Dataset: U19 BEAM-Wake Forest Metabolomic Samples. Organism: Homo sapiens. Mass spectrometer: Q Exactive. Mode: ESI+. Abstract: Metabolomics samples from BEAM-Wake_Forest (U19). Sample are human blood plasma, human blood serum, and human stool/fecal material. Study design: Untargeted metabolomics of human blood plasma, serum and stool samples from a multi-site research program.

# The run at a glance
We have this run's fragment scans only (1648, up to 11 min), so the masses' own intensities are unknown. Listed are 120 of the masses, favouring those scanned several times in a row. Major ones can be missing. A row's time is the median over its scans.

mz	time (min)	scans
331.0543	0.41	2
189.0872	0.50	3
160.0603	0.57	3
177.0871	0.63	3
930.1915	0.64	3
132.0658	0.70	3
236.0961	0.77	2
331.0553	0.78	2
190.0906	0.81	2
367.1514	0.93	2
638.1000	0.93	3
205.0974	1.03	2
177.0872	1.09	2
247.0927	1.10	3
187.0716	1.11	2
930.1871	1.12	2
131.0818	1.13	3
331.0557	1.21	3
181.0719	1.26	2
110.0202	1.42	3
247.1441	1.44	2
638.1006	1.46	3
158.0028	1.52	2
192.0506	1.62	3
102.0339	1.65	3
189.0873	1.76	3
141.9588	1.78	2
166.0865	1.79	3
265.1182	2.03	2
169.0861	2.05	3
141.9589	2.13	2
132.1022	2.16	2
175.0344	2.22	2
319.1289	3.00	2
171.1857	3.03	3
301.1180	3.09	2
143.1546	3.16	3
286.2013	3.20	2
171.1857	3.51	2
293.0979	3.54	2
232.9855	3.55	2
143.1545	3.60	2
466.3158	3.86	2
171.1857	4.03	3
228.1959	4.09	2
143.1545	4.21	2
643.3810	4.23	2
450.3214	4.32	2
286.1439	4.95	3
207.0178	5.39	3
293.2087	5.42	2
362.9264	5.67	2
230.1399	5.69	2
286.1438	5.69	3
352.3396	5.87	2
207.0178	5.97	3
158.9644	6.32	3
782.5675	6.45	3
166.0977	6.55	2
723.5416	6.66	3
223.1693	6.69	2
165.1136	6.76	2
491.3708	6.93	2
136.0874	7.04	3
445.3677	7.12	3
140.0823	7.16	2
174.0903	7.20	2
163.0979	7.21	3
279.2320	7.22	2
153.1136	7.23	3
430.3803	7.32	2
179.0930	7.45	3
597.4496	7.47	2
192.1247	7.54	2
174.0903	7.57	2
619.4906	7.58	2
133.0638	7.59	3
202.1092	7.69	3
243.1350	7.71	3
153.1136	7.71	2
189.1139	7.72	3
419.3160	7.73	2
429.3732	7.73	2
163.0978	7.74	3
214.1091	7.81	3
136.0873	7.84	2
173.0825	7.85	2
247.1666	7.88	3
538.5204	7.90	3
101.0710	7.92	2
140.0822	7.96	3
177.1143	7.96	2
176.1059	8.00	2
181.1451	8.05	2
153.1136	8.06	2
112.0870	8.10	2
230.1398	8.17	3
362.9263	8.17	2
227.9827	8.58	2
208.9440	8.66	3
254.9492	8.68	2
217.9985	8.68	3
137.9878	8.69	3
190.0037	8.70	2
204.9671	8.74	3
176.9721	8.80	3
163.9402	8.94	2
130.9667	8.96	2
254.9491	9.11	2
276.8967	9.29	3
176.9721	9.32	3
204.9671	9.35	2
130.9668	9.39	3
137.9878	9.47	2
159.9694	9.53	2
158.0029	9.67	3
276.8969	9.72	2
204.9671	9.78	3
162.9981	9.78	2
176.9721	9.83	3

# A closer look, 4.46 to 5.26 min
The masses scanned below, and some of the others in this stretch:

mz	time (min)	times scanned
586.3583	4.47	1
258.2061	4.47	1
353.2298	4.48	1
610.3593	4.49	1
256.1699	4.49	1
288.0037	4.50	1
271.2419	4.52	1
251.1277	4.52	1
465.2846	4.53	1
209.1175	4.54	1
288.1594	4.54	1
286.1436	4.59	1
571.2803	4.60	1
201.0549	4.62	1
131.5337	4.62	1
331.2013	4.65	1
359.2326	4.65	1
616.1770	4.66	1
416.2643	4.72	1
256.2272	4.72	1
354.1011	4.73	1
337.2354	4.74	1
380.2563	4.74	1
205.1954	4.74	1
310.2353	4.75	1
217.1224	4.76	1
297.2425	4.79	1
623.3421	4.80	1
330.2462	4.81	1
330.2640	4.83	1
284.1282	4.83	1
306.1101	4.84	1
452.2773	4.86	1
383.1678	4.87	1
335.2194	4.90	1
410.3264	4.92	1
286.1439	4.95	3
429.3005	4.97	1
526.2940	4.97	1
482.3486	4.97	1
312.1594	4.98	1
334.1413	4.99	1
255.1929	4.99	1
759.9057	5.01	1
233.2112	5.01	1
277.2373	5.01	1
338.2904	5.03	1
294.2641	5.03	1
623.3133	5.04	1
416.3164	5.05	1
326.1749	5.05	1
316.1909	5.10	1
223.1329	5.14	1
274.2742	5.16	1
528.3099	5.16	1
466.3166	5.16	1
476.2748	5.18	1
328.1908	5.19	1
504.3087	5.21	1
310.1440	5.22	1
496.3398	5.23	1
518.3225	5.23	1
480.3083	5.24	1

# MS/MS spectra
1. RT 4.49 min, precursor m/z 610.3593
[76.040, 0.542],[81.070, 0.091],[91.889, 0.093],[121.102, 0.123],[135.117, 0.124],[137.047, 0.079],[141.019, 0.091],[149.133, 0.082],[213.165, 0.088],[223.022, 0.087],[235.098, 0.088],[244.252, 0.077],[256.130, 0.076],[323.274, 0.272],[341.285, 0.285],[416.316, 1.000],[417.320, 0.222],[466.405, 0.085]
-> Tentatively CC(CCC(=O)NCC(=O)O)C1CCC2C3CCC4CC(OC5OC(C(=O)O)C(O)C(O)C5O)CCC4(C)C3CCC12C or a related isomer (C32H51NO10, [M+H]+).
Ranked candidates for C32H51NO10 [M+H]+: CC(CCC(=O)NCC(=O)O)C1CCC2C3CCC4CC(OC5OC(C(=O)O)C(O)C(O)C5O)CCC4(C)C3CCC12C 33% | CC(CCC(=O)NCC(=O)O)C1CCC2C3CCC4CC(OC(=O)C(O)C(O)C(O)C(O)C=O)CCC4(C)C3CCC12C (in silico) 4% | not listed 63%
Peak assignments: 416.316 = C26H42NO3+ | 341.285 = C24H37O+ | 323.274 = C24H35+ | 235.098 = C13H15O4+ | 213.165 = C16H21+ | 149.133 = C11H17+ | 141.019 = C6H5O4+ | 135.117 = C10H15+ | 121.102 = C9H13+ | 81.070 = C6H9+ | 76.040 = C2H6NO2+

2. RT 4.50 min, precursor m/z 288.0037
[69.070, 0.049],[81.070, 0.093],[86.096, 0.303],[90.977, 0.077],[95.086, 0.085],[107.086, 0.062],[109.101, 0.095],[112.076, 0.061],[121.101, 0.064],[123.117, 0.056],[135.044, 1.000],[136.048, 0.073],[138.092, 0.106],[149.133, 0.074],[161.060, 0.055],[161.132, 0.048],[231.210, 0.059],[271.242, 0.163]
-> Low-mass fragments fit 86.096 C5H12N+, 81.070 C6H9+. Commonly read as 86.096 (leucine or isoleucine immonium), though other structures fit.

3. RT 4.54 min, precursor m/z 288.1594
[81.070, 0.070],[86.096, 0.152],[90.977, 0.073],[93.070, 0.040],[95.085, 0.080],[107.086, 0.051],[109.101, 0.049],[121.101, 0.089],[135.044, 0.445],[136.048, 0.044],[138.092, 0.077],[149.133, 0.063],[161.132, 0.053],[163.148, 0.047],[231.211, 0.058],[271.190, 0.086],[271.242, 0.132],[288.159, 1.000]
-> [M+H]+ of C17H21NO3; best candidate, uncertain: Piperanine, O=C(C=CCCc1ccc2c(c1)OCO2)N1CCCCC1.
Ranked candidates for C17H21NO3 [M+H]+: Piperanine, O=C(C=CCCc1ccc2c(c1)OCO2)N1CCCCC1 66% | not listed 34%
Peak assignments: 288.159 = C17H22NO3+ (precursor) | 163.148 = C12H19+ | 161.132 = C12H17+ | 149.133 = C11H17+ | 138.092 = C8H12NO+ | 135.044 = C8H7O2+ | 121.101 = C9H13+ | 109.101 = C8H13+ | 107.086 = C8H11+ | 95.085 = C7H11+ | 93.070 = C7H9+ | 86.096 = C5H12N+ | 81.070 = C6H9+

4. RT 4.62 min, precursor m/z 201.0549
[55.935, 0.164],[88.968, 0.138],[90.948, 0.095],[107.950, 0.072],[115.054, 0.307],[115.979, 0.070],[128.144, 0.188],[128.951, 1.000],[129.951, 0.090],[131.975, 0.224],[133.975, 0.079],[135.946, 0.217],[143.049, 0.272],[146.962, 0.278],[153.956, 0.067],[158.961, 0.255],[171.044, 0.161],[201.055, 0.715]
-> Tentative composition C12H9O3+. Some main peaks are unassigned, so the spectrum may be mixed.

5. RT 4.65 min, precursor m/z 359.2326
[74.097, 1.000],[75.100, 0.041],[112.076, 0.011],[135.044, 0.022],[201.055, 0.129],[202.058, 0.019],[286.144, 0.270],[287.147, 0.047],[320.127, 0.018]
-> Ion C21H31N2O3+, likely [M+H]+ of C21H30N2O3; structure open.
Peak assignments: 286.144 = C17H20NO3+ loss of C4H11N | 201.055 = C12H9O3+ | 74.097 = C4H12N+

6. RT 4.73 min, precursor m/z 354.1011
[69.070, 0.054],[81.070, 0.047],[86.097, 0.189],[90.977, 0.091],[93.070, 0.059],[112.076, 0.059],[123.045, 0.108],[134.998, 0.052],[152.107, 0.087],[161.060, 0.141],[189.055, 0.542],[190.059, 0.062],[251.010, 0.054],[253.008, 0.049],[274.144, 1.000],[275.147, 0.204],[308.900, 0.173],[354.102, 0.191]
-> Ion C16H20NO6S+, likely [M+H]+ of C16H19NO6S; structure open.
Ranked candidates for C16H19NO6S [M+H]+: O=C(C=CC=Cc1ccc(O)c(OS(=O)(=O)O)c1)N1CCCCC1 (in silico) 8% | O=C(C=CC=Cc1ccc(OS(=O)(=O)O)c(O)c1)N1CCCCC1 (in silico) 7% | not listed 85%
Peak assignments: 354.102 = C16H20NO6S+ (precursor) | 274.144 = C16H20NO3+ loss of SO3 | 189.055 = C11H9O3+ | 161.060 = C10H9O2+ | 152.107 = C9H14NO+ | 123.045 = C7H7O2+ | 112.076 = C6H10NO+ | 93.070 = C7H9+ | 86.097 = C5H12N+ | 81.070 = C6H9+ | 69.070 = C5H9+

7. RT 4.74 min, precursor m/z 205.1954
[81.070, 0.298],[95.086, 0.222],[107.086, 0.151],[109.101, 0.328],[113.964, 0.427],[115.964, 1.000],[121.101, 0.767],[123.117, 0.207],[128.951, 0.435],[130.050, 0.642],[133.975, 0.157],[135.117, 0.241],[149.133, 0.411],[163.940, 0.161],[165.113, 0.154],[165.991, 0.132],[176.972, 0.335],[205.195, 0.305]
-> Ion formula C15H25+; adduct and structure open. Some main peaks are unassigned, so the spectrum may be mixed.

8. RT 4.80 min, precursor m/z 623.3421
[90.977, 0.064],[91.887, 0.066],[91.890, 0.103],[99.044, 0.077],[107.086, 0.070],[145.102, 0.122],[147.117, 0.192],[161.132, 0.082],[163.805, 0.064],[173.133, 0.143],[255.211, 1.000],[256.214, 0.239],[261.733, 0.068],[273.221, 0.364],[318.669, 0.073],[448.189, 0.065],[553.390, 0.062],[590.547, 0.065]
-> Ion C33H51O11+, likely [M+H]+ of C33H50O11; structure open.
Ranked candidates for C33H50O11 [M+H]+: CC1C2C(CC3C4CCC5CC(OC6OC(C(=O)O)C(O)C(O)C6O)CCC5(C)C4CCC32C)OC12CCC(C(=O)O)CO2 (in silico) 14% | not listed 86%
Peak assignments: 273.221 = C19H29O+ | 255.211 = C19H27+ | 173.133 = C13H17+ | 161.132 = C12H17+ | 147.117 = C11H15+ | 145.102 = C11H13+ | 107.086 = C8H11+ | 99.044 = C5H7O2+

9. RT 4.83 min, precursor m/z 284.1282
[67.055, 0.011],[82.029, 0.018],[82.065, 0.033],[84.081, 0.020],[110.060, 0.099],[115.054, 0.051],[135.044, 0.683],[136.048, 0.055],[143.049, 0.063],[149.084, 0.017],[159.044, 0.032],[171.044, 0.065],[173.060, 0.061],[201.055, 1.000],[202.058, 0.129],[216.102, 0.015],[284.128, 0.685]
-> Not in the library, but it fragments like Piperyline (O=C(C=CC=Cc1ccc2c(c1)OCO2)N1CCCC1) offset by +12.0000 = +C. Likely C17H17NO3, observed as [M+H]+. The scaffold is a hypothesis.
Peak assignments: 284.128 = C17H18NO3+ (precursor) | 201.055 = C12H9O3+ loss of C5H9N | 173.060 = C11H9O2+ | 171.044 = C11H7O2+ | 159.044 = C10H7O2+ | 143.049 = C10H7O+ | 135.044 = C8H7O2+ | 115.054 = C9H7+ | 110.060 = C6H8NO+

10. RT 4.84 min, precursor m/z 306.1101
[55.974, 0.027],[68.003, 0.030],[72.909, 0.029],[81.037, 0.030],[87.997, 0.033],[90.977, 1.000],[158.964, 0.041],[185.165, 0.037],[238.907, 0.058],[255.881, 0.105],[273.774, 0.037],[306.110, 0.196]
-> Comes out with scan 9, and the two masses fit one molecule, C17H17NO3, as [M+H]+ there and [M+Na]+ here. That would make the ion C17H17NNaO3+.

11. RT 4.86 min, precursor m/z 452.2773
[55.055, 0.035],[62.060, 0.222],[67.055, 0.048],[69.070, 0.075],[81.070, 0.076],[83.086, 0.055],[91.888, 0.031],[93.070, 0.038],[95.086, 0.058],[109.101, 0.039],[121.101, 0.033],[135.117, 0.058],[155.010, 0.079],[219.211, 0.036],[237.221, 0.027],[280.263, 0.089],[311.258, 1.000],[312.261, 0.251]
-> Fragments are those of a lysophosphatidylethanolamine. Mass fits LPE 16:1, C21H42NO7P, as [M+H]+. Double-bond position and branching are not determined.
Peak assignments: 311.258 = C19H35O3+ | 280.263 = C18H34NO+ | 155.010 = C3H8O5P+ | 135.117 = C10H15+ | 95.086 = C7H11+ | 83.086 = C6H11+ | 81.070 = C6H9+ | 69.070 = C5H9+ | 67.055 = C5H7+ | 62.060 = C2H8NO+

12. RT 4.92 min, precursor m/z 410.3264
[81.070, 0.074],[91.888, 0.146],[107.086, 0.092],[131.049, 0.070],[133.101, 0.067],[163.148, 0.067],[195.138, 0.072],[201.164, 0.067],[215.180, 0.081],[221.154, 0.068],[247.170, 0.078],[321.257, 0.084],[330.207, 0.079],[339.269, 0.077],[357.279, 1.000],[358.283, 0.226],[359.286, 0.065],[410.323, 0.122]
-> Ion formula C24H44NO4+; adduct and structure open.
Ranked candidates for C24H40O4 [M+NH4]+: Hyodeoxycholic acid, CC(CCC(=O)O)C1CCC2C3CC(O)C4CC(O)CCC4(C)C3CCC12C 7% | Deoxycholic acid, CC(CCC(=O)O)C1CCC2C3CCC4CC(O)CCC4(C)C3CC(O)C12C 4% | ChenoDeoxyCholic acid, CC(CCC(=O)O)C1CCC2C3C(O)CC4CC(O)CCC4(C)C3CCC12C 4% | CC(CC(=O)O)C1CCC2C3CC(O)CC4CC(O)CCC4(C)C3CCC12C 3% | not listed 82%
Peak assignments: 410.323 = C24H44NO4+ (precursor) | 357.279 = C24H37O2+ loss of 2 H2O + NH3 | 339.269 = C24H35O+ | 221.154 = C14H21O2+ | 215.180 = C16H23+ | 201.164 = C15H21+ | 195.138 = C12H19O2+ | 163.148 = C12H19+ | 133.101 = C10H13+ | 131.049 = C9H7O+ | 107.086 = C8H11+ | 81.070 = C6H9+

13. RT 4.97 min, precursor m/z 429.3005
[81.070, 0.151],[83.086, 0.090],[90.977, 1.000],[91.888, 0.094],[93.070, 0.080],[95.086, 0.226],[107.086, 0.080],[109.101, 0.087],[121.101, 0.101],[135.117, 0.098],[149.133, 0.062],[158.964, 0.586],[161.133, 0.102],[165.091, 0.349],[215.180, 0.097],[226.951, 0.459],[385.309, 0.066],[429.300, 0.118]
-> Low-mass fragments fit 165.091 C10H13O2+, 161.133 C12H17+, 149.133 C11H17+, 135.117 C10H15+, 121.101 C9H13+, 109.101 C8H13+, 107.086 C8H11+, 95.086 C7H11+, 93.070 C7H9+, 83.086 C6H11+, 81.070 C6H9+.

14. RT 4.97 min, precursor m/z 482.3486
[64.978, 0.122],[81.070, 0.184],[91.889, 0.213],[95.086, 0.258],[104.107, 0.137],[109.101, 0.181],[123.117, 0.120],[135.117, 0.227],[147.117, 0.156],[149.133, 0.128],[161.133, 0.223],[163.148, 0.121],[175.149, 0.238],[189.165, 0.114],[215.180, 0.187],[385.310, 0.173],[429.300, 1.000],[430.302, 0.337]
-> Ion C27H48NO6+, likely [M+NH4]+ of C27H44O6; structure open. Likely class: Steroids and steroid derivatives.
Peak assignments: 429.300 = C27H41O4+ loss of 2 H2O + NH3 | 385.310 = C26H41O2+ | 215.180 = C16H23+ | 189.165 = C14H21+ | 175.149 = C13H19+ | 163.148 = C12H19+ | 161.133 = C12H17+ | 149.133 = C11H17+ | 147.117 = C11H15+ | 135.117 = C10H15+ | 123.117 = C9H15+ | 109.101 = C8H13+ | 95.086 = C7H11+ | 81.070 = C6H9+

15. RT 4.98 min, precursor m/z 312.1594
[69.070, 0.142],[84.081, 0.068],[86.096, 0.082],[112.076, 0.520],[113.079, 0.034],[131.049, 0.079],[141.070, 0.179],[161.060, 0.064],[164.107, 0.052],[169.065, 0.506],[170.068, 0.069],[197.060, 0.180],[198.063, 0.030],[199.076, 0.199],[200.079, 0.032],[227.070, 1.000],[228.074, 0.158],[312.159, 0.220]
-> Ion formula C19H22NO3+; adduct and structure open.
Peak assignments: 312.159 = C19H22NO3+ (precursor) | 227.070 = C14H11O3+ loss of C5H11N | 199.076 = C13H11O2+ | 197.060 = C13H9O2+ | 169.065 = C12H9O+ | 164.107 = C10H14NO+ | 161.060 = C10H9O2+ | 141.070 = C11H9+ | 131.049 = C9H7O+ | 112.076 = C6H10NO+ | 86.096 = C5H12N+ | 84.081 = C5H10N+ | 69.070 = C5H9+

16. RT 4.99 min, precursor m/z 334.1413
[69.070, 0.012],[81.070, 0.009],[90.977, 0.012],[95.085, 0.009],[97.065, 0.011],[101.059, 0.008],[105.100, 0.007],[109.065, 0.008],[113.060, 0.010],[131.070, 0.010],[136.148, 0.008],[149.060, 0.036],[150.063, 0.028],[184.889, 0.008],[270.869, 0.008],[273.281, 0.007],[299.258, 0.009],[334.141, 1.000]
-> [M+Na]+ of C19H21NO3; best candidate, uncertain: Piperettine, O=C(C=CC=CC=Cc1ccc2c(c1)OCO2)N1CCCCC1. Likely class: Benzodioxoles. This ion alone may not settle the call.
Peak assignments: 334.141 = C19H21NNaO3+ (precursor) | 149.060 = C9H9O2+ | 131.070 = C6H11O3+ | 113.060 = C6H9O2+ | 109.065 = C7H9O+ | 101.059 = C5H9O2+ | 97.065 = C6H9O+ | 95.085 = C7H11+ | 81.070 = C6H9+ | 69.070 = C5H9+

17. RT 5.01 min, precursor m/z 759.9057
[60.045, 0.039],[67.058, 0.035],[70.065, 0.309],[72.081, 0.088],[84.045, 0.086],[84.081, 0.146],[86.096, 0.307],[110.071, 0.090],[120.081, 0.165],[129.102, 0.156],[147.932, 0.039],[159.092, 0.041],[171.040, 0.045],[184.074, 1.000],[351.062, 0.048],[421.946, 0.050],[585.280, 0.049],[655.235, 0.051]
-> Low-mass fragments fit 129.102 C6H13N2O+, 120.081 C8H10N+, 110.071 C5H8N3+, 86.096 C5H12N+, 84.081 C5H10N+, 84.045 C4H6NO+, 72.081 C4H10N+, 70.065 C4H8N+. Commonly read as 120.081 (phenylalanine immonium), 70.065 (proline immonium), though other structures fit.

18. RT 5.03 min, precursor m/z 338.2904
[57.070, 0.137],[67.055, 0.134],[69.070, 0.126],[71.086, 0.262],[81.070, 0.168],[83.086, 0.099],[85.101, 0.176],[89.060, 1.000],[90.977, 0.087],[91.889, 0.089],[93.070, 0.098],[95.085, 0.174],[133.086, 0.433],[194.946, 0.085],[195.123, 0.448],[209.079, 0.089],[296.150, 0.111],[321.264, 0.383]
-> Ion C17H40NO5+, likely [M+NH4]+ of C17H36O5; structure open.
Ranked candidates for C17H36O5 [M+NH4]+: 2-[2-[2-(2-nonoxyethoxy)ethoxy]ethoxy]ethanol, CCCCCCCCCOCCOCCOCCOCCO 29% | 2-[2-[2-[2-(7-methyloctoxy)ethoxy]ethoxy]ethoxy]ethanol, CC(C)CCCCCCOCCOCCOCCOCCO 18% | 2-[2-[2-[2-(6-methyloctoxy)ethoxy]ethoxy]ethoxy]ethanol, CCC(C)CCCCCOCCOCCOCCOCCO 9% | not listed 44%
Peak assignments: 321.264 = C17H37O5+ loss of NH3 | 195.123 = C8H19O5+ | 95.085 = C7H11+ | 93.070 = C7H9+ | 85.101 = C6H13+ | 83.086 = C6H11+ | 81.070 = C6H9+ | 71.086 = C5H11+ | 69.070 = C5H9+ | 67.055 = C5H7+ | 57.070 = C4H9+

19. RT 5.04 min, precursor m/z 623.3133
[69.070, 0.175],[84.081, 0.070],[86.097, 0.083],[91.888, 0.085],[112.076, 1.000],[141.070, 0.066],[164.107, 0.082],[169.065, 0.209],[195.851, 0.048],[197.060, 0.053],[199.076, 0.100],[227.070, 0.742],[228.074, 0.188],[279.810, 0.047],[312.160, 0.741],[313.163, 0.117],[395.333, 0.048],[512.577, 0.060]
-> Comes out with scan 16, and the two masses fit one molecule, C19H21NO3, as [M+Na]+ there and [2M+H]+ here. So this ion is probably C38H43N2O6+.
Peak assignments: 312.160 = C19H22NO3+ | 227.070 = C14H11O3+ | 199.076 = C13H11O2+ | 197.060 = C13H9O2+ | 169.065 = C12H9O+ | 164.107 = C10H14NO+ | 141.070 = C11H9+ | 112.076 = C6H10NO+ | 86.097 = C5H12N+ | 84.081 = C5H10N+ | 69.070 = C5H9+

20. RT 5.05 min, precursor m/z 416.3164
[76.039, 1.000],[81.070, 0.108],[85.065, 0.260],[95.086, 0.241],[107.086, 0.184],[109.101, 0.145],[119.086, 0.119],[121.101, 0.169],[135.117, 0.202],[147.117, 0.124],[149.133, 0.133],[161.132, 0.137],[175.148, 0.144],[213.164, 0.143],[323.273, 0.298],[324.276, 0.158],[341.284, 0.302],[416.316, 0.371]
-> Ion formula C26H42NO3+; adduct and structure open. Likely class: Steroids and steroid derivatives.
Peak assignments: 416.316 = C26H42NO3+ (precursor) | 341.284 = C24H37O+ loss of C2H5NO2 | 323.273 = C24H35+ loss of C2H7NO3 | 213.164 = C16H21+ | 175.148 = C13H19+ | 161.132 = C12H17+ | 149.133 = C11H17+ | 147.117 = C11H15+ | 135.117 = C10H15+ | 121.101 = C9H13+ | 119.086 = C9H11+ | 109.101 = C8H13+ | 107.086 = C8H11+ | 95.086 = C7H11+ | 85.065 = C5H9O+ | 81.070 = C6H9+ | 76.039 = C2H6NO2+

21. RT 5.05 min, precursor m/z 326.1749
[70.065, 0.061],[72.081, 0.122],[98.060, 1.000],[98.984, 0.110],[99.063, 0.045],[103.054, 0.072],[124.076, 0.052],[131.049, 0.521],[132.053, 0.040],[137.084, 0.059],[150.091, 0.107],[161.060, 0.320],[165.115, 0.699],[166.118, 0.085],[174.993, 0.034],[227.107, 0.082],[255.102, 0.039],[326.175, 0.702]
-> Ion formula C20H24NO3+; adduct and structure open.
Peak assignments: 326.175 = C20H24NO3+ (precursor) | 227.107 = C15H15O2+ loss of C5H9NO | 165.115 = C10H15NO+• | 161.060 = C10H9O2+ | 150.091 = C9H12NO+ | 131.049 = C9H7O+ | 124.076 = C7H10NO+ | 103.054 = C8H7+ | 98.060 = C5H8NO+ | 72.081 = C4H10N+ | 70.065 = C4H8N+

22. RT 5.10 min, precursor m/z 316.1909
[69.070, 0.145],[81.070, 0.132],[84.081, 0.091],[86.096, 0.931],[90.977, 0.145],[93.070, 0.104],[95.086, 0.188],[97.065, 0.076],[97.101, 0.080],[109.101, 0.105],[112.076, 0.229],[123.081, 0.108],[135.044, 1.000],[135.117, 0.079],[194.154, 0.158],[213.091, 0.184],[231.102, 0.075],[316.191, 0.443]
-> [M+H]+ of C19H25NO3, probably piperettine, O=C(CCCCC=Cc1ccc2c(c1)OCO2)N1CCCCC1.
Ranked candidates for C19H25NO3 [M+H]+: piperettine, O=C(CCCCC=Cc1ccc2c(c1)OCO2)N1CCCCC1 76% | not listed 24%
Peak assignments: 316.191 = C19H26NO3+ (precursor) | 231.102 = C14H15O3+ from *C(=O)CCCCC=Cc1ccc2c(c1)OCO2 | 213.091 = C14H13O2+ | 194.154 = C12H20NO+ from *C=CCCCCC(=O)N1CCCCC1 | 135.117 = C10H15+ | 135.044 = C8H7O2+ | 123.081 = C8H11O+ | 112.076 = C6H10NO+ from *C(=O)N1CCCCC1 | 109.101 = C8H13+ | 97.101 = C7H13+ | 97.065 = C6H9O+ | 95.086 = C7H11+ | 93.070 = C7H9+ | 86.096 = C5H12N+ from *N1CCCCC1 | 84.081 = C5H10N+ tetrahydropyridinium (piperidine type) | 81.070 = C6H9+ | 69.070 = C5H9+

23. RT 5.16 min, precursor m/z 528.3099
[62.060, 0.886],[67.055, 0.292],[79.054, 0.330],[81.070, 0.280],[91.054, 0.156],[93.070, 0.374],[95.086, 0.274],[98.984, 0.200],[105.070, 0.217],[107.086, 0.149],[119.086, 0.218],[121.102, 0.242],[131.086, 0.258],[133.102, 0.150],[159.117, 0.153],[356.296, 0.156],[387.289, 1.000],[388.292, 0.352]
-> lysophosphatidylethanolamine; LPE 22:5; C27H46NO7P; [M+H]+.
Peak assignments: 387.289 = C25H39O3+ | 356.296 = C24H38NO+ | 159.117 = C12H15+ | 133.102 = C10H13+ | 131.086 = C10H11+ | 121.102 = C9H13+ | 119.086 = C9H11+ | 107.086 = C8H11+ | 105.070 = C8H9+ | 98.984 = H4O4P+ | 95.086 = C7H11+ | 93.070 = C7H9+ | 91.054 = C7H7+ | 81.070 = C6H9+ | 79.054 = C6H7+ | 67.055 = C5H7+ | 62.060 = C2H8NO+

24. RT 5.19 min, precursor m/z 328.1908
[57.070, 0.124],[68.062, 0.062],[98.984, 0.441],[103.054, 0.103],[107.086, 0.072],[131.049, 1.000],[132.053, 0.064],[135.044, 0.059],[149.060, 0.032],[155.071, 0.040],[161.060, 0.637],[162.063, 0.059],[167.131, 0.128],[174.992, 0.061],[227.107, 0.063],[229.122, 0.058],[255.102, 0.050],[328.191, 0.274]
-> Ion formula C20H26NO3+; adduct and structure open.
Peak assignments: 328.191 = C20H26NO3+ (precursor) | 255.102 = C16H15O3+ loss of C4H11N | 229.122 = C15H17O2+ loss of C5H9NO | 227.107 = C15H15O2+ | 161.060 = C10H9O2+ | 155.071 = C8H11O3+ | 135.044 = C8H7O2+ | 131.049 = C9H7O+ | 107.086 = C8H11+ | 103.054 = C8H7+ | 57.070 = C4H9+

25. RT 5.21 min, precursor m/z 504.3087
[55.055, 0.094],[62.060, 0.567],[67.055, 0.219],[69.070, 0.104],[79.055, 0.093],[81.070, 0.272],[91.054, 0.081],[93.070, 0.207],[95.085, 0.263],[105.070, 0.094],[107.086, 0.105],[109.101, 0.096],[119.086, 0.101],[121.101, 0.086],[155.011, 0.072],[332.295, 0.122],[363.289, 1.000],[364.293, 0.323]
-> lysophosphatidylethanolamine; LPE 20:3; C25H46NO7P; [M+H]+.
Peak assignments: 363.289 = C23H39O3+ | 332.295 = C22H38NO+ | 155.011 = C3H8O5P+ | 121.101 = C9H13+ | 119.086 = C9H11+ | 109.101 = C8H13+ | 107.086 = C8H11+ | 105.070 = C8H9+ | 95.085 = C7H11+ | 93.070 = C7H9+ | 91.054 = C7H7+ | 81.070 = C6H9+ | 79.055 = C6H7+ | 69.070 = C5H9+ | 67.055 = C5H7+ | 62.060 = C2H8NO+ | 55.055 = C4H7+

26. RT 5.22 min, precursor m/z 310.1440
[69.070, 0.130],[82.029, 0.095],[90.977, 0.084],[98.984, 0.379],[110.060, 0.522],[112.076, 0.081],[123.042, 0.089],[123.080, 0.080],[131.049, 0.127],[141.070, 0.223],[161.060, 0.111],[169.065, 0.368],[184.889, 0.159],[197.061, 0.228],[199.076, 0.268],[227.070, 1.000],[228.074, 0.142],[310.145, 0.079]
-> Ion C19H20NO3+, likely [M+H]+ of C19H19NO3; structure open.
Ranked candidates for C19H19NO3 [M+H]+: O=C(C=CC=CC=Cc1ccc2c(c1)OCO2)N1C=CCCC1 (in silico) 19% | not listed 81%
Peak assignments: 310.145 = C19H20NO3+ (precursor) | 227.070 = C14H11O3+ loss of C5H9N | 199.076 = C13H11O2+ | 197.061 = C13H9O2+ | 169.065 = C12H9O+ | 161.060 = C10H9O2+ | 141.070 = C11H9+ | 131.049 = C9H7O+ | 123.080 = C8H11O+ | 112.076 = C6H10NO+ | 110.060 = C6H8NO+ | 82.029 = C4H4NO+ | 69.070 = C5H9+

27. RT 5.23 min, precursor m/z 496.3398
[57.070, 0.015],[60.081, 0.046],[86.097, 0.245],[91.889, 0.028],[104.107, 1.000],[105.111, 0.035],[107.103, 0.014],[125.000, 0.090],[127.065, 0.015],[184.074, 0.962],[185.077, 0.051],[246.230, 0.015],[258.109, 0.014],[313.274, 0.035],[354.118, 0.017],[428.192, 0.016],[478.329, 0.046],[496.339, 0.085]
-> Lipid: LPC 16:0 (C24H50NO7P, [M+H]+). The spectrum gives chain length, not branching or attachment site.
Peak assignments: 496.339 = C24H51NO7P+ (precursor) | 478.329 = C24H49NO6P+ loss of H2O | 184.074 = C5H15NO4P+ | 125.000 = C2H6O4P+ | 104.107 = C5H14NO+ | 86.097 = C5H12N+ | 60.081 = C3H10N+

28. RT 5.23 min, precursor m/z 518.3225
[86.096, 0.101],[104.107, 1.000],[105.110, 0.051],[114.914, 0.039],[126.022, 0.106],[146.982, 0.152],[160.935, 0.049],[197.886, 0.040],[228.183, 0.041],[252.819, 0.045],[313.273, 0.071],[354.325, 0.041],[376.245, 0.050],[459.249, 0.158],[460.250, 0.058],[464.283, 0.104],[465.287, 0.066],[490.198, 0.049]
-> Elutes with scan 27, and together they fit one molecule, C24H50NO7P, as [M+H]+ there and [M+Na]+ here. Likely the lipid LPC 16:0 (C24H50NO7P, [M+Na]+).
Peak assignments: 459.249 = C21H41NaO7P+ loss of C3H9N | 313.273 = C19H37O3+ | 146.982 = C2H5NaO4P+ | 104.107 = C5H14NO+ | 86.096 = C5H12N+

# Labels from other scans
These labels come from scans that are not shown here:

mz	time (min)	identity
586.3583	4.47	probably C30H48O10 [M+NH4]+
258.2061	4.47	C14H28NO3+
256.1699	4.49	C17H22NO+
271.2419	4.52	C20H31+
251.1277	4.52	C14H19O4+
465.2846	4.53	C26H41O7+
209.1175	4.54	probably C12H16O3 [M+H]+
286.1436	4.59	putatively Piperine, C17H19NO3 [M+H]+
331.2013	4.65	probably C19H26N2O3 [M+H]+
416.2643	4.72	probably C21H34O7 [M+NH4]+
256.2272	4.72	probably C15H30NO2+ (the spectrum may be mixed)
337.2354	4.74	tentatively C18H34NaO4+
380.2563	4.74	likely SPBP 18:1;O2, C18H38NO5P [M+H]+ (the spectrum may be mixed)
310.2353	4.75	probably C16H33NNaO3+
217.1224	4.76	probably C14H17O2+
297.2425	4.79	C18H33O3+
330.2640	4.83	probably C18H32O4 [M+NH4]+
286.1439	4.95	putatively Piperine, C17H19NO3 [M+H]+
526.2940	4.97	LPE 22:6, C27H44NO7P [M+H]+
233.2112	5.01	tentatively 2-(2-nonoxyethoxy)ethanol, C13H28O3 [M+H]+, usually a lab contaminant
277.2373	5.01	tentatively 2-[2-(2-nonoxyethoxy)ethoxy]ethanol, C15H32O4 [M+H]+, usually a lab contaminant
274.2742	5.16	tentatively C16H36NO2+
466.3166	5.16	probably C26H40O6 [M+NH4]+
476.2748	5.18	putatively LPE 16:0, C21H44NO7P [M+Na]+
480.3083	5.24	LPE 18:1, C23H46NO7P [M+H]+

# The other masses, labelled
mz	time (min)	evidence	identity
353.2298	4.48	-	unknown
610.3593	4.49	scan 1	tentatively CC(CCC(=O)NCC(=O)O)C1CCC2C3CCC4CC(OC5OC(C(=O)O)C(O)C(O)C5O)CCC4(C)C3CCC12C or an isomer, C32H51NO10 [M+H]+
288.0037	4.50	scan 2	unknown
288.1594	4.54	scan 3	tentatively Piperanine, C17H21NO3 [M+H]+
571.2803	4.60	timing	probably [2M+H]+ of the molecule that gives 286.1436 (putatively Piperine)
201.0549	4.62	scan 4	tentatively C12H9O3+ (the spectrum may be mixed)
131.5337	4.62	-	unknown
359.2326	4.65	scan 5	probably C21H30N2O3 [M+H]+
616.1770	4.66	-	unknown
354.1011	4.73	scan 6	probably C16H19NO6S [M+H]+
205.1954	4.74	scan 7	probably C15H25+ (the spectrum may be mixed)
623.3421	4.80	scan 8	probably C33H50O11 [M+H]+
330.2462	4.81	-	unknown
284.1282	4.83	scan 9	probably C17H17NO3 [M+H]+
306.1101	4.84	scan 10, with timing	probably [M+Na]+ of the molecule that gives 284.1282 (C17H17NO3)
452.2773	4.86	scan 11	LPE 16:1, C21H42NO7P [M+H]+
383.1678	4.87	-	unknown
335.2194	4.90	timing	probably [M+Na]+ of the molecule that gives 330.2640 (C18H32O4)
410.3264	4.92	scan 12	C24H44NO4+
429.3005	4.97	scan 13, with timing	probably [M+H-2H2O]+ of the molecule that gives 482.3486 (C27H44O6)
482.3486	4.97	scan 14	probably C27H44O6 [M+NH4]+
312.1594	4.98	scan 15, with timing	probably [M+H]+ of the molecule that gives 334.1413 (tentatively Piperettine)
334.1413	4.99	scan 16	tentatively Piperettine, C19H21NO3 [M+Na]+
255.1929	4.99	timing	probably [M+Na]+ of the molecule that gives 233.2112 (tentatively 2-(2-nonoxyethoxy)ethanol), usually a lab contaminant
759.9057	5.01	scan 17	unknown
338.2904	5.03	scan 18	probably C17H36O5 [M+NH4]+
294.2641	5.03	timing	probably [M+NH4]+ of the molecule that gives 277.2373 (tentatively 2-[2-(2-nonoxyethoxy)ethoxy]ethanol), usually a lab contaminant
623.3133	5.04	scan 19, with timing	probably [2M+H]+ of the molecule that gives 334.1413 (tentatively Piperettine)
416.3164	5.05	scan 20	C26H42NO3+
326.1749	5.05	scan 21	C20H24NO3+
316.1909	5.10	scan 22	likely piperettine, C19H25NO3 [M+H]+
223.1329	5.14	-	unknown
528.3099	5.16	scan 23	LPE 22:5, C27H46NO7P [M+H]+
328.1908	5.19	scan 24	C20H26NO3+
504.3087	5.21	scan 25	LPE 20:3, C25H46NO7P [M+H]+
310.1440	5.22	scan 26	probably C19H19NO3 [M+H]+
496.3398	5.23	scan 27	LPC 16:0, C24H50NO7P [M+H]+
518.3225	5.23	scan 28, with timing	probably [M+Na]+ of the molecule that gives 496.3398 (LPC 16:0)

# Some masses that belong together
- At 4.59 min, 2 masses probably come from one molecule, putatively Piperine (C17H19NO3): 286.1436 [M+H]+ and 571.2803 [2M+H]+.
- At 4.83 min, 2 masses probably come from one molecule, C18H32O4: 330.2640 [M+NH4]+ and 335.2194 [M+Na]+.
- At 4.83 min, 2 masses probably come from one molecule, C17H17NO3: 284.1282 [M+H]+ and 306.1101 [M+Na]+.
- At 4.97 min, 2 masses probably come from one molecule, C27H44O6: 482.3486 [M+NH4]+ and 429.3005 [M+H-2H2O]+.
- At 4.99 min, 3 masses probably come from one molecule, tentatively Piperettine (C19H21NO3): 334.1413 [M+Na]+, 312.1594 [M+H]+ and 623.3133 [2M+H]+.
- At 5.01 min, 2 masses probably come from one molecule, tentatively 2-(2-nonoxyethoxy)ethanol (C13H28O3), usually a lab contaminant: 233.2112 [M+H]+ and 255.1929 [M+Na]+.
- At 5.01 min, 2 masses probably come from one molecule, tentatively 2-[2-(2-nonoxyethoxy)ethoxy]ethanol (C15H32O4), usually a lab contaminant: 277.2373 [M+H]+ and 294.2641 [M+NH4]+.
- At 5.23 min, 2 masses probably come from one molecule, LPC 16:0 (C24H50NO7P): 496.3398 [M+H]+ and 518.3225 [M+Na]+.